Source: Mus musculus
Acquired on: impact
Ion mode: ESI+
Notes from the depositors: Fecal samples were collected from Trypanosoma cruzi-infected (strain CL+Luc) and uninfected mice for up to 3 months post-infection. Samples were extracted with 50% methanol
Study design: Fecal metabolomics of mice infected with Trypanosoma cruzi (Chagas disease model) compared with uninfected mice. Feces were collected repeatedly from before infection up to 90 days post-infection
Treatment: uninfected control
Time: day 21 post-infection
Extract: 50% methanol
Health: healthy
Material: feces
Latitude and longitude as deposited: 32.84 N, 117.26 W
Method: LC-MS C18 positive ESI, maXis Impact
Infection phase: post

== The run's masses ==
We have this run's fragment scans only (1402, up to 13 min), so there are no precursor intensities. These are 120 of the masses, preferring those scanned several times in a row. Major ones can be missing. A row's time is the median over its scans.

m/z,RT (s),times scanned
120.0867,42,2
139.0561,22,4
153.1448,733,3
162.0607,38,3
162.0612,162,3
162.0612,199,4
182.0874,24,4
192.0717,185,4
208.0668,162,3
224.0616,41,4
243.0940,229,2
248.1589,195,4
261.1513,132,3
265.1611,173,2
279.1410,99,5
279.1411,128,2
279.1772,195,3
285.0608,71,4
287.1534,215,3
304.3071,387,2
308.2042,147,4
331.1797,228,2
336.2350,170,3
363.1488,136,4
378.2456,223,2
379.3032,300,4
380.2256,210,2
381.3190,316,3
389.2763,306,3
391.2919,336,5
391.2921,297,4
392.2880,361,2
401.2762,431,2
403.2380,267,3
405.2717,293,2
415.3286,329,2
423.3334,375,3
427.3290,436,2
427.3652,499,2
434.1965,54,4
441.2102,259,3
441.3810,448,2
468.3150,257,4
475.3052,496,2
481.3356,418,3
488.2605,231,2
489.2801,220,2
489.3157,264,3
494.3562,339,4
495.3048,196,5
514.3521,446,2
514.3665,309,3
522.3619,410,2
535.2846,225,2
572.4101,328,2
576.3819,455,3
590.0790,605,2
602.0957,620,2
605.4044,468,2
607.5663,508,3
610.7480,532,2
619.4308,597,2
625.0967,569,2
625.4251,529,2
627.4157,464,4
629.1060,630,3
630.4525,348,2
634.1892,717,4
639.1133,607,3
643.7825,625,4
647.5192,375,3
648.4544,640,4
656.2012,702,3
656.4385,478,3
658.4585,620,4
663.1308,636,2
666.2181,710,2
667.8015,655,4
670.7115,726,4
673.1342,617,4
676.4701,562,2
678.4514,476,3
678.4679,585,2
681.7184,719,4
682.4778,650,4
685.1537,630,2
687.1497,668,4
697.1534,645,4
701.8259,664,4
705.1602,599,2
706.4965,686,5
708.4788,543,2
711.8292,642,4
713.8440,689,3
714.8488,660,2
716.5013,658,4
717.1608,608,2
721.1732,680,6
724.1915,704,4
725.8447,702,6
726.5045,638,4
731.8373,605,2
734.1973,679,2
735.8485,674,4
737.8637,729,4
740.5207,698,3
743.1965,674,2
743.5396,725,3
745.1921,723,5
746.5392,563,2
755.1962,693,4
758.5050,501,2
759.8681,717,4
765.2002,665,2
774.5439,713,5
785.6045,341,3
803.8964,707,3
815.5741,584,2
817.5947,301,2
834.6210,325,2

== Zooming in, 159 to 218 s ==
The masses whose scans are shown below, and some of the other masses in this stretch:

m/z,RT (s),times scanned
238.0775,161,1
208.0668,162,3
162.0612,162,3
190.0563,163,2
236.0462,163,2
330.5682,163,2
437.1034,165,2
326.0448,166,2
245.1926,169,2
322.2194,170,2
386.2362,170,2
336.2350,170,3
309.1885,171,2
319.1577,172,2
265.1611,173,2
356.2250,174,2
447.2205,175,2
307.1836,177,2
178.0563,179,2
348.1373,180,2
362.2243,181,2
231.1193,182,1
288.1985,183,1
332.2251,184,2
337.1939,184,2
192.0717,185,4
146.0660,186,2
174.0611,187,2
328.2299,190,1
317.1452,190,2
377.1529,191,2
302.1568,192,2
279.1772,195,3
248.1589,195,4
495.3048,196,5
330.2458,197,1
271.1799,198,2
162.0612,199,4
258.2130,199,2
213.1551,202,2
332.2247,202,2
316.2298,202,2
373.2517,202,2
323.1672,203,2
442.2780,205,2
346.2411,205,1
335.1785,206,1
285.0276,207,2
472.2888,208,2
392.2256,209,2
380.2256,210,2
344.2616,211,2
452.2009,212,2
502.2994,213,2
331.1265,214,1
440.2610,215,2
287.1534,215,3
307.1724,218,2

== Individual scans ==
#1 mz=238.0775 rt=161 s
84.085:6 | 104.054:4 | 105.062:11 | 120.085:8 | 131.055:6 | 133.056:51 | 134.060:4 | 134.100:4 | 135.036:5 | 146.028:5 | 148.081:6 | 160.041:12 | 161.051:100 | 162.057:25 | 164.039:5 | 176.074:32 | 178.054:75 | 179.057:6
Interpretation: Formula candidates: C8H16NO5S+, score 0.12.

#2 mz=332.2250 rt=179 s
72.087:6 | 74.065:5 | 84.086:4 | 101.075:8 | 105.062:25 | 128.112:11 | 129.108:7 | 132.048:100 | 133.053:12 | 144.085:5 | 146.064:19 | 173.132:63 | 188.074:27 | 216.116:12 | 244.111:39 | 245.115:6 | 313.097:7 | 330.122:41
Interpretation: Best ion formula, uncertain: C20H30NO3+. This spectrum alone may not be enough to confirm it. Much of the strong signal is not assigned to this ion.

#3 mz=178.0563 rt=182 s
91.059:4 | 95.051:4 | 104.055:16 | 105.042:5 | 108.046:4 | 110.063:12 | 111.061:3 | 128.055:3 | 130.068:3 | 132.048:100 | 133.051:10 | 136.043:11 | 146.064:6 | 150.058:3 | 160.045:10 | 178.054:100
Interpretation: Precursor loses C2H2O3 to 104.055. Best ion formula, uncertain: C6H12NO3S+. Estimated probability 0.75.

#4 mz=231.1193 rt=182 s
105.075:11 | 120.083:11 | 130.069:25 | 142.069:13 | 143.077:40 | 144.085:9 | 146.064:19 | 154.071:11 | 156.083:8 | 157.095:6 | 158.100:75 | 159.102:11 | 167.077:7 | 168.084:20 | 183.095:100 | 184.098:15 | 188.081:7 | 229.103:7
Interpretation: Formula candidates: C10H19N2O2S+, score 0.31.

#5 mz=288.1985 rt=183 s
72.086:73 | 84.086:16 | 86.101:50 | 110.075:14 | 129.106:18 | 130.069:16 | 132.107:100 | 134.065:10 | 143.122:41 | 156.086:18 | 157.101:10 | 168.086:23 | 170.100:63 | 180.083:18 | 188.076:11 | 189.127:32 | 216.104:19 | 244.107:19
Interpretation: Unassigned.

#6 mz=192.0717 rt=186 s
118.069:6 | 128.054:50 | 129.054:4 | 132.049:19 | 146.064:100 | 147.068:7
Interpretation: Likely formula C7H13NO3S ([M+H]+, ion C7H14NO3S+). This scan alone may not settle the call. Estimated probability 0.81.
Candidates for C7H13NO3S [M+H]+, with the chance of each:
  0.42 N-acetyl-dl-methionine, CSCCC(NC(C)=O)C(=O)O
  0.04 CC(=O)CNC(CCS)C(=O)O
  0.54 none of these

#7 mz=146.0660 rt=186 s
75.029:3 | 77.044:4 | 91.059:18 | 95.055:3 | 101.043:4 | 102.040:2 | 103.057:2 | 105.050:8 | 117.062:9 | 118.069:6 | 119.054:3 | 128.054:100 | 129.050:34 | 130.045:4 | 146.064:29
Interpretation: Likely formula C6H11NOS ([M+H]+, ion C6H12NOS+). Estimated probability 0.88.

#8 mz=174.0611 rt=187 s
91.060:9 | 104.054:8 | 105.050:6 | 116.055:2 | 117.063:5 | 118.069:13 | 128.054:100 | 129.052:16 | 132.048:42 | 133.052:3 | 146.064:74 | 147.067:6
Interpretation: Elutes with scan 6, and the two masses fit one molecule, C7H13NO3S, as [M+H]+ there and [M+H-H2O]+ here. The ion is then C7H12NO2S+.
Candidates for C7H13NO3S [M+H-H2O]+, with the chance of each:
  0.21 N-acetyl-dl-methionine, CSCCC(NC(C)=O)C(=O)O
  0.79 none of these

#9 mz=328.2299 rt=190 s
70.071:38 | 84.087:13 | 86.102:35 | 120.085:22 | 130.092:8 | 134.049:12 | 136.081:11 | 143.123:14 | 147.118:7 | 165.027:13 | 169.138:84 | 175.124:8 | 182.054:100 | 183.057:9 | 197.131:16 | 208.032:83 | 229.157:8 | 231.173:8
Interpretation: Best ion formula, uncertain: C21H30NO2+. This spectrum alone may not be enough to confirm it. Much of the strong signal is not assigned to this ion.

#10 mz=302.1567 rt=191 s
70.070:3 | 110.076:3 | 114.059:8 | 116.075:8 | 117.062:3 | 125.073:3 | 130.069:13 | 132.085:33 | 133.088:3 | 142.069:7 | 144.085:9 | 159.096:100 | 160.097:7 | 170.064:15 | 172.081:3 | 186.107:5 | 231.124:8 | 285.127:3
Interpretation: Formula candidates: C13H24N3O3S+, score 0.19.

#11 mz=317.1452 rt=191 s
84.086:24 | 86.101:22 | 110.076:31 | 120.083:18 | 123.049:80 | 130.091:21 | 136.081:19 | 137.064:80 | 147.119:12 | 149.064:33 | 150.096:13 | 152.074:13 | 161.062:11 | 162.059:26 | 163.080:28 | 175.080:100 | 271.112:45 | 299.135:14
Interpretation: Precursor loses H2O to 299.135. By mass alone: 147.119 C11H15+.

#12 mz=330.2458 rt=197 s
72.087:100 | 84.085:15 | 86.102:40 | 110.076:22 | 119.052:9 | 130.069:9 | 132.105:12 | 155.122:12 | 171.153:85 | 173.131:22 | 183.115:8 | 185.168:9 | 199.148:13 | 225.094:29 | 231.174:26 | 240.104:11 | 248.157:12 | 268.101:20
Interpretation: Not annotated.

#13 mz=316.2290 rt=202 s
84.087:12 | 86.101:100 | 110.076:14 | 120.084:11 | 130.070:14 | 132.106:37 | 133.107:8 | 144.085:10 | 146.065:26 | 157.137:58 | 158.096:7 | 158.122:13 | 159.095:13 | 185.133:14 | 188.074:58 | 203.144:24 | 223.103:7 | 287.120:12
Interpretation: No annotation.

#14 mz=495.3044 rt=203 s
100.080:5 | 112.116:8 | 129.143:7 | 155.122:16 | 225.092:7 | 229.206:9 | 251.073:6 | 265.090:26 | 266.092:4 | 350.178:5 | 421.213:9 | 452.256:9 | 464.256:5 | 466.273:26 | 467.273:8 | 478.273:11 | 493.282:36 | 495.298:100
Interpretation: Unassigned.

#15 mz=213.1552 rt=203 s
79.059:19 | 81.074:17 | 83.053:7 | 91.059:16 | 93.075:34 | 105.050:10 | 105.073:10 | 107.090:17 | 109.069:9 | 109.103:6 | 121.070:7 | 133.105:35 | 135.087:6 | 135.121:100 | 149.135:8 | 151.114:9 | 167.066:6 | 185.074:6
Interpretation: Unassigned.

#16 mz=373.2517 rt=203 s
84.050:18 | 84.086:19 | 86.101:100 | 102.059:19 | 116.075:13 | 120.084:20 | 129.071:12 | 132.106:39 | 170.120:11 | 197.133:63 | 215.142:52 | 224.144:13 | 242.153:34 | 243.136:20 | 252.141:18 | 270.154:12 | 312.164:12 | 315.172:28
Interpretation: By mass alone: 129.071 C10H9+.

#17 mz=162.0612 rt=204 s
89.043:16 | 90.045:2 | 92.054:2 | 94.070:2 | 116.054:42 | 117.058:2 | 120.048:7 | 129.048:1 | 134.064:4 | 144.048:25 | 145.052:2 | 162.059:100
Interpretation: Likely formula C6H11NO2S ([M+H]+, ion C6H12NO2S+). Estimated probability 0.85.

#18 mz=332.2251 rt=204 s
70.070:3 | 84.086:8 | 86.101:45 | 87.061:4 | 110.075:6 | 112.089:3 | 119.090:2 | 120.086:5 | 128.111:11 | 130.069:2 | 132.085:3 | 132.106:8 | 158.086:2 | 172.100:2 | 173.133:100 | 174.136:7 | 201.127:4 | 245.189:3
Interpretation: Best ion formula, uncertain: C20H30NO3+. This spectrum alone may not be enough to confirm it. Estimated probability 0.59.

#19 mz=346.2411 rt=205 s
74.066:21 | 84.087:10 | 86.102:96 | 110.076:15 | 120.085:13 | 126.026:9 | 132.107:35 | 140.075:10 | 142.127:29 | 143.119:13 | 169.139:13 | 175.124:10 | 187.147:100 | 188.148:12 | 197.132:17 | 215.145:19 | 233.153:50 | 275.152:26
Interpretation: Best ion formula, uncertain: C21H32NO3+. This scan alone may not settle the call. Much of the strong signal is not assigned to this ion.

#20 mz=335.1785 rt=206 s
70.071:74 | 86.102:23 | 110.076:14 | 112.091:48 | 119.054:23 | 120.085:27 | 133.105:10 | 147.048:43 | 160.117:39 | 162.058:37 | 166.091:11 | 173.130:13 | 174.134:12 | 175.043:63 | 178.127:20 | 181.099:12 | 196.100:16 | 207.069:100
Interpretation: Unassigned.

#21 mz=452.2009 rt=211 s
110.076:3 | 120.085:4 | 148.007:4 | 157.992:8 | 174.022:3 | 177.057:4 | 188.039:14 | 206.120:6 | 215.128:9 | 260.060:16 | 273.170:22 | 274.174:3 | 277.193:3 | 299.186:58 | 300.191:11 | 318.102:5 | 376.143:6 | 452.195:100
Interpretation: Formula candidates: C25H30N3O3S+, score 0.13.

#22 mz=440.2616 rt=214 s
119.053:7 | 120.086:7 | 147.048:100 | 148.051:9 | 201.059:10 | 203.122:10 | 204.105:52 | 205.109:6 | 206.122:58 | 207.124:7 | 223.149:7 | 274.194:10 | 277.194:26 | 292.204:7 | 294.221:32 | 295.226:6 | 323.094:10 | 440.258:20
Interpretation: Formula candidates: C22H38N3O4S+, score 0.20.

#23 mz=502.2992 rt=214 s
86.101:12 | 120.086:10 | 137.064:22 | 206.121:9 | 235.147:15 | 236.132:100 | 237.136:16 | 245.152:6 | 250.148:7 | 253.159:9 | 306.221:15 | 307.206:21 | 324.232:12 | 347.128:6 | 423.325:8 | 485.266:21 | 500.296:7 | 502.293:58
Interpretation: Formula candidates: C29H44NO4S+, score 0.26.

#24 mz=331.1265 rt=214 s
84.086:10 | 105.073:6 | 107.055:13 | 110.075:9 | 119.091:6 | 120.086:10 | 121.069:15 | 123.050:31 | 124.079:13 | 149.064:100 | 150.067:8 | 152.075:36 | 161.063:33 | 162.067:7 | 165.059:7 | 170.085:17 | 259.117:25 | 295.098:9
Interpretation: Not annotated.

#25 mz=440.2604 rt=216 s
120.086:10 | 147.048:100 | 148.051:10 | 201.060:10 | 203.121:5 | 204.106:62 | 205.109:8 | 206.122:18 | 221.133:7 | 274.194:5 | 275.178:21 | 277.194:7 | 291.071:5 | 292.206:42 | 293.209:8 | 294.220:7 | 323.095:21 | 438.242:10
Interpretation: Likely formula C25H33N3O4 ([M+H]+, ion C25H34N3O4+). Much of the strong signal is not assigned to this ion.

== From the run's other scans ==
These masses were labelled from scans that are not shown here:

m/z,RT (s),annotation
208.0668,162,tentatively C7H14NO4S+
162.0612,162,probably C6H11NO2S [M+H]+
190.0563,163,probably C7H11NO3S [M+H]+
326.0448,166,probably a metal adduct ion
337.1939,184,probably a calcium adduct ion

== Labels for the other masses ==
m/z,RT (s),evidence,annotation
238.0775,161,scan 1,unknown
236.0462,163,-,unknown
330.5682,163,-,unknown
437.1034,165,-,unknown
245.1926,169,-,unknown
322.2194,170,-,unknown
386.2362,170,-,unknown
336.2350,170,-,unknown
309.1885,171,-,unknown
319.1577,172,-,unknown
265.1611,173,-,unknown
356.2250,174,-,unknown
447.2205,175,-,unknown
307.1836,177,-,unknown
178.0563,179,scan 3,tentatively C6H12NO3S+
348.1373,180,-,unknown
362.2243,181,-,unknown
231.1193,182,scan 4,unknown
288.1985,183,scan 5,unknown
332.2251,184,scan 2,tentatively C20H30NO3+ (the spectrum may be mixed)
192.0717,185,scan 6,probably C7H13NO3S [M+H]+
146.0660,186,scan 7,probably C6H11NOS [M+H]+
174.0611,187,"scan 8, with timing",probably [M+H-H2O]+ of the molecule that gives 192.0717 (C7H13NO3S)
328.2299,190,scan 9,tentatively C21H30NO2+ (the spectrum may be mixed)
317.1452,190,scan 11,unknown
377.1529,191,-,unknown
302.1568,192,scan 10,unknown
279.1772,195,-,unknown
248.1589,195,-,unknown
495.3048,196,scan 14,unknown
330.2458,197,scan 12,unknown
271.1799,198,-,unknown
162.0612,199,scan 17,probably C6H11NO2S [M+H]+
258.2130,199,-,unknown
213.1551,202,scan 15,unknown
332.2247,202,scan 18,tentatively C20H30NO3+
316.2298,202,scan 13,unknown
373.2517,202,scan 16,unknown
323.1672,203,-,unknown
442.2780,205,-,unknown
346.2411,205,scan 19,tentatively C21H32NO3+ (the spectrum may be mixed)
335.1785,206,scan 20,unknown
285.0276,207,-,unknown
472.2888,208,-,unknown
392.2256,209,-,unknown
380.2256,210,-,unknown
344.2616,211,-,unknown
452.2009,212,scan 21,unknown
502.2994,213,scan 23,unknown
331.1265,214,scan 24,unknown
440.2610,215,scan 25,probably C25H33N3O4 [M+H]+ (the spectrum may be mixed)
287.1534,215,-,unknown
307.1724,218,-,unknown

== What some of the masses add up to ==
- At 185 s, 2 masses probably come from one molecule, C7H13NO3S: 192.0717 [M+H]+ and 174.0611 [M+H-H2O]+.